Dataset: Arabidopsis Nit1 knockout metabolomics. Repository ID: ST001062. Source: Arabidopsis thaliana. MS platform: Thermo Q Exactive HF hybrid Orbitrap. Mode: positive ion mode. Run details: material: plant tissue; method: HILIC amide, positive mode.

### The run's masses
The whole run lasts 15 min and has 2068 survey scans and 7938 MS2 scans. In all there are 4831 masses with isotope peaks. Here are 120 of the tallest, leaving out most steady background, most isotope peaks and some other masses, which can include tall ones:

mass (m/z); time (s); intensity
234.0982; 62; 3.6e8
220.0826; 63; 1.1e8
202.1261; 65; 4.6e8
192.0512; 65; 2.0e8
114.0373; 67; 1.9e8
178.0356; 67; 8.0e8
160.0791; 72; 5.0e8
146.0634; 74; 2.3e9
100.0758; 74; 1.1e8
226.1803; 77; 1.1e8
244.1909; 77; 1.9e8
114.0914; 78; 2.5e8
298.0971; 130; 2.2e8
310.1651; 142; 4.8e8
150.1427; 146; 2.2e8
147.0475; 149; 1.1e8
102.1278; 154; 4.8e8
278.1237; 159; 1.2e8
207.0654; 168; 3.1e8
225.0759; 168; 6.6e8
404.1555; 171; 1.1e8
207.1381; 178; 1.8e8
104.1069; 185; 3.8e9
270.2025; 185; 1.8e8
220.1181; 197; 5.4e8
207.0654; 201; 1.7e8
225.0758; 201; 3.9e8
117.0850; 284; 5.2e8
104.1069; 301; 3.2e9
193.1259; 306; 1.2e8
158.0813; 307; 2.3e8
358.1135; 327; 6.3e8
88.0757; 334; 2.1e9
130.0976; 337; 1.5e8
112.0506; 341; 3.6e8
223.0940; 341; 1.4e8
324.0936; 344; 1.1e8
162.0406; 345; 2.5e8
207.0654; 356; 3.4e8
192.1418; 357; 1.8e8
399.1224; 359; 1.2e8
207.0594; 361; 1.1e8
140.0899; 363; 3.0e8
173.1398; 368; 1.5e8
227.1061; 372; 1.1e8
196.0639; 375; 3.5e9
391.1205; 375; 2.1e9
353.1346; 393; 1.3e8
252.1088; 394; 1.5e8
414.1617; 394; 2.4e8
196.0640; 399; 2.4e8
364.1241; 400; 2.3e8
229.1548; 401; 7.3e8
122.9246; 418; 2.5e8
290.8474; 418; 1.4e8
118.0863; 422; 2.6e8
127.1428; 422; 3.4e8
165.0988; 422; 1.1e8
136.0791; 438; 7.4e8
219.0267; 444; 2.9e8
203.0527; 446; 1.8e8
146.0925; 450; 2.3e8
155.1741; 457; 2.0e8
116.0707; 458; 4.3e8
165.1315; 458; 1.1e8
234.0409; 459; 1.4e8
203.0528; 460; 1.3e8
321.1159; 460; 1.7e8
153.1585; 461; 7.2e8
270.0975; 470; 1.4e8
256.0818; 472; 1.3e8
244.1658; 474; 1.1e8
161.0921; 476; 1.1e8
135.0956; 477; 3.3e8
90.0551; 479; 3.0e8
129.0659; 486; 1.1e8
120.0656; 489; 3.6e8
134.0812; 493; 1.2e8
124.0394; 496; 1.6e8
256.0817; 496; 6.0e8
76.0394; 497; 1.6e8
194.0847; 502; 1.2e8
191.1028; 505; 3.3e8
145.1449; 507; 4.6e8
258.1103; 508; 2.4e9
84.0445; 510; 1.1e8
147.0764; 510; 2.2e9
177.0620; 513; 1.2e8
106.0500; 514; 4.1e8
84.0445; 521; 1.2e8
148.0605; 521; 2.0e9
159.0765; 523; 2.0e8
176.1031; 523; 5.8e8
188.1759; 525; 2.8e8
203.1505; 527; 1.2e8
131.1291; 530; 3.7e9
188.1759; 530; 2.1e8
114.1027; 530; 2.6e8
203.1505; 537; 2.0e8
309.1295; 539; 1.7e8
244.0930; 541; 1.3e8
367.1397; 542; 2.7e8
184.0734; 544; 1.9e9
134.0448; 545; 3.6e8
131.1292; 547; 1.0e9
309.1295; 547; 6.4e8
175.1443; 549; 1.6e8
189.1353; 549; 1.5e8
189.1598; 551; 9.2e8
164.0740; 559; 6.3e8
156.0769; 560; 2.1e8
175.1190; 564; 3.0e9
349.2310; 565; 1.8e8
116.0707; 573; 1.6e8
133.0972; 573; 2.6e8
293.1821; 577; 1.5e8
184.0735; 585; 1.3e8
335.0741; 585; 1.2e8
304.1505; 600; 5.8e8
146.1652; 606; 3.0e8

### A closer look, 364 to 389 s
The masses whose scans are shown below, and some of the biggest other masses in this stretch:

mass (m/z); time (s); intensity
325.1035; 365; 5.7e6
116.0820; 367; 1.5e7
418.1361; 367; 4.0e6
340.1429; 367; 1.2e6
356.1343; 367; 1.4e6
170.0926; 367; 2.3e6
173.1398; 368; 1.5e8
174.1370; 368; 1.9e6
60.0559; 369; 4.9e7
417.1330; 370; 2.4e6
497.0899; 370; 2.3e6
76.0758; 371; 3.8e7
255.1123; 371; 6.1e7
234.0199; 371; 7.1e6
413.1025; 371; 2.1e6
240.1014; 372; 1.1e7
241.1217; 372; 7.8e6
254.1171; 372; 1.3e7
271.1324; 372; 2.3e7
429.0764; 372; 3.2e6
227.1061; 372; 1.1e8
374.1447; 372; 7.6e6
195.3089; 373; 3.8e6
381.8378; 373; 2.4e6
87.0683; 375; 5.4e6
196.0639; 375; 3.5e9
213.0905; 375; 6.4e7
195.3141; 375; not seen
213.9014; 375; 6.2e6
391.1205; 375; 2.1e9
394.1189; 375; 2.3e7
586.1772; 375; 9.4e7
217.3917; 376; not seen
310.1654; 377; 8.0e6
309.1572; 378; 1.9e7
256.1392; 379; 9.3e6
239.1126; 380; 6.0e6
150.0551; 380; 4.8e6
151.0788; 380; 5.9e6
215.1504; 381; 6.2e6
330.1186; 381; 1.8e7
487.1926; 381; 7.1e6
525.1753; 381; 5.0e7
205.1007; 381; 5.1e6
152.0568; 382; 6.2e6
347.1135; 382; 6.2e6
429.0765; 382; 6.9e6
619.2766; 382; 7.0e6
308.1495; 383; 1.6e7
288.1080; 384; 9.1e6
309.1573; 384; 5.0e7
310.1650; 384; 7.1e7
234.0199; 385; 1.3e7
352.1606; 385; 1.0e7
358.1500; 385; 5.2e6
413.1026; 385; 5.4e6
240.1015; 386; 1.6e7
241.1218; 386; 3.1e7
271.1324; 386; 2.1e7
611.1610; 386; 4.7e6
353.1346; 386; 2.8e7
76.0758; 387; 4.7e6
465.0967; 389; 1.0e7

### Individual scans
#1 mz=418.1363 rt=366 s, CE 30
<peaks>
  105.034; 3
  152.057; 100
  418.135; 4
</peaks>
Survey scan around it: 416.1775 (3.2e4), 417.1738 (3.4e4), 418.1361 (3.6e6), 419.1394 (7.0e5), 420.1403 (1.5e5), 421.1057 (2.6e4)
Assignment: Ion C18H20N5O7+, likely [M+H]+ of C18H19N5O7; structure open. Likely class: Purine nucleosides.
Peaks: 152.057 C5H6N5O+; 418.135 C18H20N5O7+ precursor

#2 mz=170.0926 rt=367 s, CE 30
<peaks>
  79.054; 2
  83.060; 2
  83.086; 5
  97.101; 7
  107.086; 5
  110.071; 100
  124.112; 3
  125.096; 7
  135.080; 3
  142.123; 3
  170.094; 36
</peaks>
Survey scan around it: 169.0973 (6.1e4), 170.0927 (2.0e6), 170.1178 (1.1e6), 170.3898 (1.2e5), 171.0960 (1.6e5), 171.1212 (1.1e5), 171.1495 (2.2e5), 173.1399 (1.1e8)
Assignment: Likely Histidine methyl ester, COC(=O)C(N)Cc1c[nH]cn1 (C7H11N3O2, [M+H]+).
Peaks: 83.086 C6H11+ loss of CHN3O2; 110.071 C5H8N3+ histidine immonium; 170.094 C7H12N3O2+ precursor
Candidates for C7H11N3O2 [M+H]+, with the chance of each: Histidine methyl ester, COC(=O)C(N)Cc1c[nH]cn1 (0.78); other (0.22)

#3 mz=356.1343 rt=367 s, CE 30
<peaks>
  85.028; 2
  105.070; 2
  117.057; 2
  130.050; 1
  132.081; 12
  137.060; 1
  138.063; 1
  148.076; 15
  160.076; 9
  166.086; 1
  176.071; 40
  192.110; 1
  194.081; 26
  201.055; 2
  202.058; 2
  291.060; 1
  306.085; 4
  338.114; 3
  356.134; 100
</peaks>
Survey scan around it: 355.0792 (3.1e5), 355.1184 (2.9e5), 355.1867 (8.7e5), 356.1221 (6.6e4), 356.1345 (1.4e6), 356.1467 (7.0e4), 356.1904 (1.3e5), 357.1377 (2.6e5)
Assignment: Best ion formula, uncertain: C16H22NO8+.
Peaks: 105.070 C8H9+; 132.081 C9H10N+; 148.076 C9H10NO+; 160.076 C10H10NO+; 176.071 C10H10NO2+; 194.081 C10H12NO3+; 356.134 C16H22NO8+ precursor

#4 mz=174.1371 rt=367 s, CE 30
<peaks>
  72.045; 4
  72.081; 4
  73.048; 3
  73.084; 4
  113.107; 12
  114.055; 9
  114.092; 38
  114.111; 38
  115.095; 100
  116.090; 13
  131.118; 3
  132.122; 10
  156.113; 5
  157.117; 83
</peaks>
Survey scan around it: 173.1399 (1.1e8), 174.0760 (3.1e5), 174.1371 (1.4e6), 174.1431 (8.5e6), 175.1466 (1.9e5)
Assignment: Small ions: 114.092 C6H12NO+, 113.107 C6H13N2+. No confident formula. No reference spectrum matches. The spectrum may be mixed.

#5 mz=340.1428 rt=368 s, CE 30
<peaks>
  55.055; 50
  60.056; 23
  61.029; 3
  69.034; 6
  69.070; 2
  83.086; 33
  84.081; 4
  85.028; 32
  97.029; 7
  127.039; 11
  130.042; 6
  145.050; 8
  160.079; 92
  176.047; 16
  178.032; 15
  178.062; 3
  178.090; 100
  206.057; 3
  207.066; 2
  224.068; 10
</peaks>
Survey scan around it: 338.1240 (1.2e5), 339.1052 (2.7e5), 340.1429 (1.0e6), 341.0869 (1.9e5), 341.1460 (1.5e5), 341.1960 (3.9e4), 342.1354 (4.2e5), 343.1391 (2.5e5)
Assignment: Ion C13H26NO7S+, likely [M+H]+ of C13H25NO7S; structure open.
Peaks: 55.055 C4H7+; 69.034 C4H5O+; 83.086 C6H11+; 85.028 C4H5O2+; 97.029 C5H5O2+; 127.039 C6H7O3+; 145.050 C6H9O4+; 160.079 C7H14NOS+; 176.047 C10H8O3+•; 178.032 C9H8NOS+; 178.090 C7H16NO2S+

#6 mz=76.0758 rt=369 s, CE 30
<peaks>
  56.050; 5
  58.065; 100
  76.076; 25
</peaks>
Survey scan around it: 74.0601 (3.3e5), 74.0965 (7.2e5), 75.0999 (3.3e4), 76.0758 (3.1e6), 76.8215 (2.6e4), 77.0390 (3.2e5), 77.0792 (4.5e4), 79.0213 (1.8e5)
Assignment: Likely N-Methylethanolamine, CNCCO (C3H9NO, [M+H]+). Likely class: Organonitrogen compounds.
Peaks: 58.065 C3H8N+ loss of H2O; 76.076 C3H10NO+ precursor
Candidates for C3H9NO [M+H]+, with the chance of each: N-Methylethanolamine, CNCCO (0.74); Trimethylamine N-oxide, C[N+](C)(C)[O-] (0.04); other (0.22)

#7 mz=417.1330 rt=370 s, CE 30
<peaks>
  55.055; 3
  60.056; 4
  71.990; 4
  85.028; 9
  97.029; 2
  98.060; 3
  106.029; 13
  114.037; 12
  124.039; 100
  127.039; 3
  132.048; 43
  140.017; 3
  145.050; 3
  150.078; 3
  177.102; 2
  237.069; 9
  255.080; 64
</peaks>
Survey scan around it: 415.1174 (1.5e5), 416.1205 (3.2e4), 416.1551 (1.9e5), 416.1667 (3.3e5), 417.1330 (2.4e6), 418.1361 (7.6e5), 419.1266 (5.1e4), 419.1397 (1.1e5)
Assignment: Best ion formula, uncertain: C17H25N2O8S+.
Peaks: 85.028 C4H5O2+; 106.029 C6H4NO+; 114.037 C5H8NS+; 124.039 C6H6NO2+; 132.048 C5H10NOS+; 237.069 C11H13N2O2S+; 255.080 C11H15N2O3S+
Candidates for C17H24N2O8S [M+H]+, with the chance of each: O=C(OCCCCC(=NO)SC1OC(CO)C(O)C(O)C1O)c1cccnc1 (in silico) (0.16); other (0.84)

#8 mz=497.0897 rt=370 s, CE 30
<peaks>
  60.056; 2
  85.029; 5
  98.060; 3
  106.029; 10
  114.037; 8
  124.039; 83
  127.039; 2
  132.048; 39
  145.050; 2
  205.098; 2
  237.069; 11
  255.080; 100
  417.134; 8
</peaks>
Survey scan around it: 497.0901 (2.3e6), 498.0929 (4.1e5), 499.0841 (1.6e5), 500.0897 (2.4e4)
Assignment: Ion C17H25N2O11S2+, likely [M+H]+ of C17H24N2O11S2; structure open.
Peaks: 85.029 C4H5O2+; 106.029 C6H4NO+; 114.037 C5H8NS+; 124.039 C6H6NO2+; 132.048 C5H10NOS+; 237.069 C11H13N2O2S+; 255.080 C11H15N2O3S+; 417.134 C17H25N2O8S+ loss of SO3
Candidates for C17H24N2O11S2 [M+H]+, with the chance of each: O=C(OCCCCC(=NOS(=O)(=O)O)SC1OC(CO)C(O)C(O)C1O)c1cccnc1 (in silico) (0.22); other (0.78)

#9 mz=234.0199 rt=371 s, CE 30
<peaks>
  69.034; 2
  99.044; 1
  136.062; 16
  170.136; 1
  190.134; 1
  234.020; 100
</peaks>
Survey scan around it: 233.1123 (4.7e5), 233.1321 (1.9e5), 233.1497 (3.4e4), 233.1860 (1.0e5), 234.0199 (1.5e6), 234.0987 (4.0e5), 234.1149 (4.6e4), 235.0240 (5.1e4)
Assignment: Ion formula C6H13KNO4S+; adduct and structure open. This ion alone may not settle the call.

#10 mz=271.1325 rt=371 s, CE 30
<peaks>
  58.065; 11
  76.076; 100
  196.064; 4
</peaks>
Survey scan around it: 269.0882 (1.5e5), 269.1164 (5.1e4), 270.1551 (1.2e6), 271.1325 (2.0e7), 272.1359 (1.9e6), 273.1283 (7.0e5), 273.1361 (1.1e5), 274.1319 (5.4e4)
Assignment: Best ion formula, uncertain: C9H23N2O5S+.
Peaks: 58.065 C3H8N+; 76.076 C3H10NO+; 196.064 C6H14NO4S+ loss of C3H9NO

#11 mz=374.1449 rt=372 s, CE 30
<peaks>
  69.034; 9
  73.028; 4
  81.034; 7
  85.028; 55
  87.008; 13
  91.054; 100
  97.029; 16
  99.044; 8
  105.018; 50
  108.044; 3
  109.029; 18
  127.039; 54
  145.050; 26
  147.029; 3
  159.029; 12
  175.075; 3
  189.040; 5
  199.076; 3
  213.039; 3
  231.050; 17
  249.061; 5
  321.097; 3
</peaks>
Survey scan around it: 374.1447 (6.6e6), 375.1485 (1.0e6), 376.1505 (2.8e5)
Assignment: [M+NH4]+ of C16H20O9; a weak lead is O=C(O)CC(=O)OCC1OC(OCc2ccccc2)C(O)C(O)C1O or something close to it.
Peaks: 69.034 C4H5O+; 81.034 C5H5O+; 85.028 C4H5O2+; 87.008 C3H3O3+; 91.054 C7H7+; 97.029 C5H5O2+; 99.044 C5H7O2+; 105.018 C3H5O4+; 109.029 C6H5O2+; 127.039 C6H7O3+; 145.050 C6H9O4+; 159.029 C6H7O5+; 189.040 C7H9O6+; 231.050 C9H11O7+; 249.061 C9H13O8+

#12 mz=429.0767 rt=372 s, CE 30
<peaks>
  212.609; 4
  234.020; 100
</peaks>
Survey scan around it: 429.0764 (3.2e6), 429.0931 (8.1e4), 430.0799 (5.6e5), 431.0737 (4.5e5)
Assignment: Appears at about the same time as scan 9, and the two masses fit one molecule, C6H13NO4S, as [M+K]+ there and [2M+K]+ here. That would make the ion C12H26KN2O8S2+.
Peaks: 234.020 C6H13KNO4S+

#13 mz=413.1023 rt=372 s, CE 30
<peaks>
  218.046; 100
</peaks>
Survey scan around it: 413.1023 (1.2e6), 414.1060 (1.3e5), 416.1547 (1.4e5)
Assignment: Appears at about the same time as scan 9, and together they fit one molecule, C6H13NO4S, as [M+K]+ there and [2M+Na]+ here. [2M+Na]+ of C6H13NO4S; a weak lead is MES, O=S(=O)(O)CCN1CCOCC1 or something close to it. This ion alone may not settle the call.

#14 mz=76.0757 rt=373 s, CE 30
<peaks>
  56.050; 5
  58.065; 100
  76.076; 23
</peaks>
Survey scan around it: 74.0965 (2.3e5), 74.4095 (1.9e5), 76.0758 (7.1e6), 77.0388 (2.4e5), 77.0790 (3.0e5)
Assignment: Comes out with scan 10, whose fragments include this mass, so it may be a piece broken off in the ion source. Without that clue: Likely N-Methylethanolamine, CNCCO (C3H9NO, [M+H]+). Likely class: Organonitrogen compounds.
Peaks: 58.065 C3H8N+ loss of H2O; 76.076 C3H10NO+ precursor
Candidates for C3H9NO [M+H]+, with the chance of each: N-Methylethanolamine, CNCCO (0.74); Trimethylamine N-oxide, C[N+](C)(C)[O-] (0.04); other (0.22)

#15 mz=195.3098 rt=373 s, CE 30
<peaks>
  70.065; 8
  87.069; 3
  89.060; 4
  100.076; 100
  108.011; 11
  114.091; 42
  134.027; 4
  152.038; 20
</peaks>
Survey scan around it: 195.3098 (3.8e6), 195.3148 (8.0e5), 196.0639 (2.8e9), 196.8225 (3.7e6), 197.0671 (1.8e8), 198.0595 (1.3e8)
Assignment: No confident formula. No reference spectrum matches.

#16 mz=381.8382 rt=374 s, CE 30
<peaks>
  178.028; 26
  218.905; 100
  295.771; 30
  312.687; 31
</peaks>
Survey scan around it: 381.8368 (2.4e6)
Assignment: Likely inorganic or metal-containing ion.

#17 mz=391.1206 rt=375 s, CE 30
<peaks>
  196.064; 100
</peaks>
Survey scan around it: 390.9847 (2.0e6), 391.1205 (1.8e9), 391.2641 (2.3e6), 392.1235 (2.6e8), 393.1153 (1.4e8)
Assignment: Best ion formula, uncertain: C12H27N2O8S2+.
Peaks: 196.064 C6H14NO4S+

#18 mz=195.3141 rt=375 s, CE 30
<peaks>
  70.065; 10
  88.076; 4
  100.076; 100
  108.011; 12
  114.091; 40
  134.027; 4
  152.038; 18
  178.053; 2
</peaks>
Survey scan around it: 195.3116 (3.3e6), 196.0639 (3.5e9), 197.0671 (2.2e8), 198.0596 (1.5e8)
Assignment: No confident formula. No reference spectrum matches.

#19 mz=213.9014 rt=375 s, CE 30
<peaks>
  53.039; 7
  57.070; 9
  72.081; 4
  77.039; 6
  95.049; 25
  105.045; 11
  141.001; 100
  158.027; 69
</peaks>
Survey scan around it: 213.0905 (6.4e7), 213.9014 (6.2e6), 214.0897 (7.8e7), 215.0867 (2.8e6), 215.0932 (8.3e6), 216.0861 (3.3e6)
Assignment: No confident formula. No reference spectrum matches. The spectrum may be mixed.

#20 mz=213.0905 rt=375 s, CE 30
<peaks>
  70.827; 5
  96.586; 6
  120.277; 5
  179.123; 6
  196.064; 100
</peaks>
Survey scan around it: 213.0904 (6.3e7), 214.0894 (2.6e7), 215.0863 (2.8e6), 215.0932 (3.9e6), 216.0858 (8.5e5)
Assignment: Ion formula C6H17N2O4S+; adduct and structure open. A better scan would help confirm this.
Peaks: 196.064 C6H14NO4S+ loss of NH3

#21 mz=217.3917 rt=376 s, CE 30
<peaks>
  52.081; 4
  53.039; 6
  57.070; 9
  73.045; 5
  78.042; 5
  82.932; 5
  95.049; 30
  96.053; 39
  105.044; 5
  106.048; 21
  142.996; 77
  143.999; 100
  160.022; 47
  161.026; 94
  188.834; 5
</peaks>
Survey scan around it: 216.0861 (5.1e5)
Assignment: No confident formula. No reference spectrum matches.

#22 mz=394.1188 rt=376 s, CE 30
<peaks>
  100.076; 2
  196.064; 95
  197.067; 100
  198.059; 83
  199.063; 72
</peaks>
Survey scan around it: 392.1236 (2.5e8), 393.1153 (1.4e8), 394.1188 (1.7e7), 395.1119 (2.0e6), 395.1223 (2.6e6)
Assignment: No confident formula. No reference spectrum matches.

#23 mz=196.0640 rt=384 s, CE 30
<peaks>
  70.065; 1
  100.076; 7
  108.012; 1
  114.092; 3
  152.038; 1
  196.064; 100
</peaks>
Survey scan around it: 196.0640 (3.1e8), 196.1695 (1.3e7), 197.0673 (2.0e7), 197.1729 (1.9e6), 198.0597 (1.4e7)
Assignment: Appears at about the same time as scan 17, which has this ion among its fragments, so it may be a piece broken off in the ion source. From this scan alone: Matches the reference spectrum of MES. Formula C6H13NO4S, ion [M+H]+, structure O=S(=O)(O)CCN1CCOCC1.
Peaks: 70.065 C4H8N+; 100.076 C5H10NO+ methylene-morpholinium; 108.012 C2H6NO2S+ loss of C4H8O2; 114.092 C6H12NO+ from *CCN1CCOCC1; 152.038 C4H10NO3S+ loss of C2H4O; 196.064 C6H14NO4S+ precursor

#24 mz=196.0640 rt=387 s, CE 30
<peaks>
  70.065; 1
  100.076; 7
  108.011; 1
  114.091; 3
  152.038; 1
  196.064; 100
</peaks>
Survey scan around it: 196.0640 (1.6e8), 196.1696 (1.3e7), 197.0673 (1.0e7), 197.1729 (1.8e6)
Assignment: This mass peaks at the same time as that of scan 17, which has this ion among its fragments, so it may be a piece formed before the scan. From this scan alone: Neutral formula C6H13NO4S ([M+H]+); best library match MES, SMILES O=S(=O)(O)CCN1CCOCC1. Belongs to Oxazinanes.
Peaks: 70.065 C4H8N+; 100.076 C5H10NO+ methylene-morpholinium; 108.011 C2H6NO2S+ loss of C4H8O2; 114.091 C6H12NO+ from *CCN1CCOCC1; 152.038 C4H10NO3S+ loss of C2H4O; 196.064 C6H14NO4S+ precursor

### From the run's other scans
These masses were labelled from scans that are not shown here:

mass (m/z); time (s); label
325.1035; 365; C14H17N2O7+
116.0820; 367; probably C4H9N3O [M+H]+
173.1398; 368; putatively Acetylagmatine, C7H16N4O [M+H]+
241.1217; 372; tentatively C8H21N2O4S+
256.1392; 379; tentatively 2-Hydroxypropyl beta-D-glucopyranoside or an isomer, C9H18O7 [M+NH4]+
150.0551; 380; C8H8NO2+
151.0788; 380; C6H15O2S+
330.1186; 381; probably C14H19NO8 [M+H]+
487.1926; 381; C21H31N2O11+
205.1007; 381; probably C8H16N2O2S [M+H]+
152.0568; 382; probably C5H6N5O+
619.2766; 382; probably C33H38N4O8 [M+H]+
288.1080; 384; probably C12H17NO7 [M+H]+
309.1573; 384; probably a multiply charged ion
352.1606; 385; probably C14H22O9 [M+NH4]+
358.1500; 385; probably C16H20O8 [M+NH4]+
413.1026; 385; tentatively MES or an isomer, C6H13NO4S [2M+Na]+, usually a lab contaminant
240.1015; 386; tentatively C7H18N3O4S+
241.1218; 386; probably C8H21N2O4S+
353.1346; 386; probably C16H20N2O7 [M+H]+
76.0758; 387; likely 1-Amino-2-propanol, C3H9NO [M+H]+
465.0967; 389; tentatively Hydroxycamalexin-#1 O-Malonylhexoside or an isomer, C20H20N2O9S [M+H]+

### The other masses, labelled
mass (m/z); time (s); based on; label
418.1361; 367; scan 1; probably C18H19N5O7 [M+H]+
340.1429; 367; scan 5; probably C13H25NO7S [M+H]+
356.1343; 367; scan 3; tentatively C16H22NO8+
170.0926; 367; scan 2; likely Histidine methyl ester, C7H11N3O2 [M+H]+
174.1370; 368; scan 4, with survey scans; probably an isotope peak of 173.1398
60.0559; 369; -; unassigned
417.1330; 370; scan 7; tentatively C17H25N2O8S+
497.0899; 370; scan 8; probably C17H24N2O11S2 [M+H]+
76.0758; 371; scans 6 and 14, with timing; likely N-Methylethanolamine, C3H9NO [M+H]+, though it may just be an in-source fragment of the molecule that gives 271.1324 (tentatively C9H23N2O5S+)
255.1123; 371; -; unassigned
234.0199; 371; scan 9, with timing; probably [M+K]+ of the molecule that gives 413.1025 (tentatively MES or an isomer), usually a lab contaminant
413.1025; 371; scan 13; tentatively MES or an isomer, C6H13NO4S [2M+Na]+, usually a lab contaminant
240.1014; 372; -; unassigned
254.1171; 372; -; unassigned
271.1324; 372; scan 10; tentatively C9H23N2O5S+
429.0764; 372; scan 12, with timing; probably [2M+K]+ of the molecule that gives 413.1025 (tentatively MES or an isomer), usually a lab contaminant
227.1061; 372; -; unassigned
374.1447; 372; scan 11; tentatively O=C(O)CC(=O)OCC1OC(OCc2ccccc2)C(O)C(O)C1O or an isomer, C16H20O9 [M+NH4]+
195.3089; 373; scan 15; unassigned
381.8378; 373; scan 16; probably an inorganic or metal-containing ion
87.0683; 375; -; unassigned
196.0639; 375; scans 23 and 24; putatively MES, C6H13NO4S [M+H]+, usually a lab contaminant
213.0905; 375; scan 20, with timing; probably [M+NH4]+ of the molecule that gives 196.0639 (putatively MES), usually a lab contaminant
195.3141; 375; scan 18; unassigned
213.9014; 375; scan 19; unassigned
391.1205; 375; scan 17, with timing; probably [2M+H]+ of the molecule that gives 196.0639 (putatively MES), usually a lab contaminant
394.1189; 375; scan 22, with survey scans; probably an isotope peak of 391.1205
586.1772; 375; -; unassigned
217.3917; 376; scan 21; unassigned
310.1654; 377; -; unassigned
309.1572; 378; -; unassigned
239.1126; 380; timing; probably [M+H]+ of the molecule that gives 256.1392 (tentatively 2-Hydroxypropyl beta-D-glucopyranoside or an isomer)
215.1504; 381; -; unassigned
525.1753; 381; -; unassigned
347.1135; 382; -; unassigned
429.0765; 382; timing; probably [2M+K]+ of the molecule that gives 413.1026 (tentatively MES or an isomer), usually a lab contaminant
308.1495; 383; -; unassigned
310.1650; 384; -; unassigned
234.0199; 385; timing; probably [M+K]+ of the molecule that gives 413.1026 (tentatively MES or an isomer), usually a lab contaminant
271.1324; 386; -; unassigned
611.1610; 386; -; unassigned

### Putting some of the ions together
- At 371 s, 3 masses probably come from one molecule, tentatively MES or an isomer (C6H13NO4S), usually a lab contaminant: 413.1025 [2M+Na]+, 234.0199 [M+K]+ and 429.0764 [2M+K]+.
- At 375 s, 3 masses probably come from one molecule, putatively MES (C6H13NO4S), usually a lab contaminant: 196.0639 [M+H]+, 213.0905 [M+NH4]+ and 391.1205 [2M+H]+.
- At 379 s, 2 masses probably come from one molecule, tentatively 2-Hydroxypropyl beta-D-glucopyranoside or an isomer (C9H18O7): 256.1392 [M+NH4]+ and 239.1126 [M+H]+.
- At 385 s, 3 masses probably come from one molecule, tentatively MES or an isomer (C6H13NO4S), usually a lab contaminant: 413.1026 [2M+Na]+, 234.0199 [M+K]+ and 429.0765 [2M+K]+.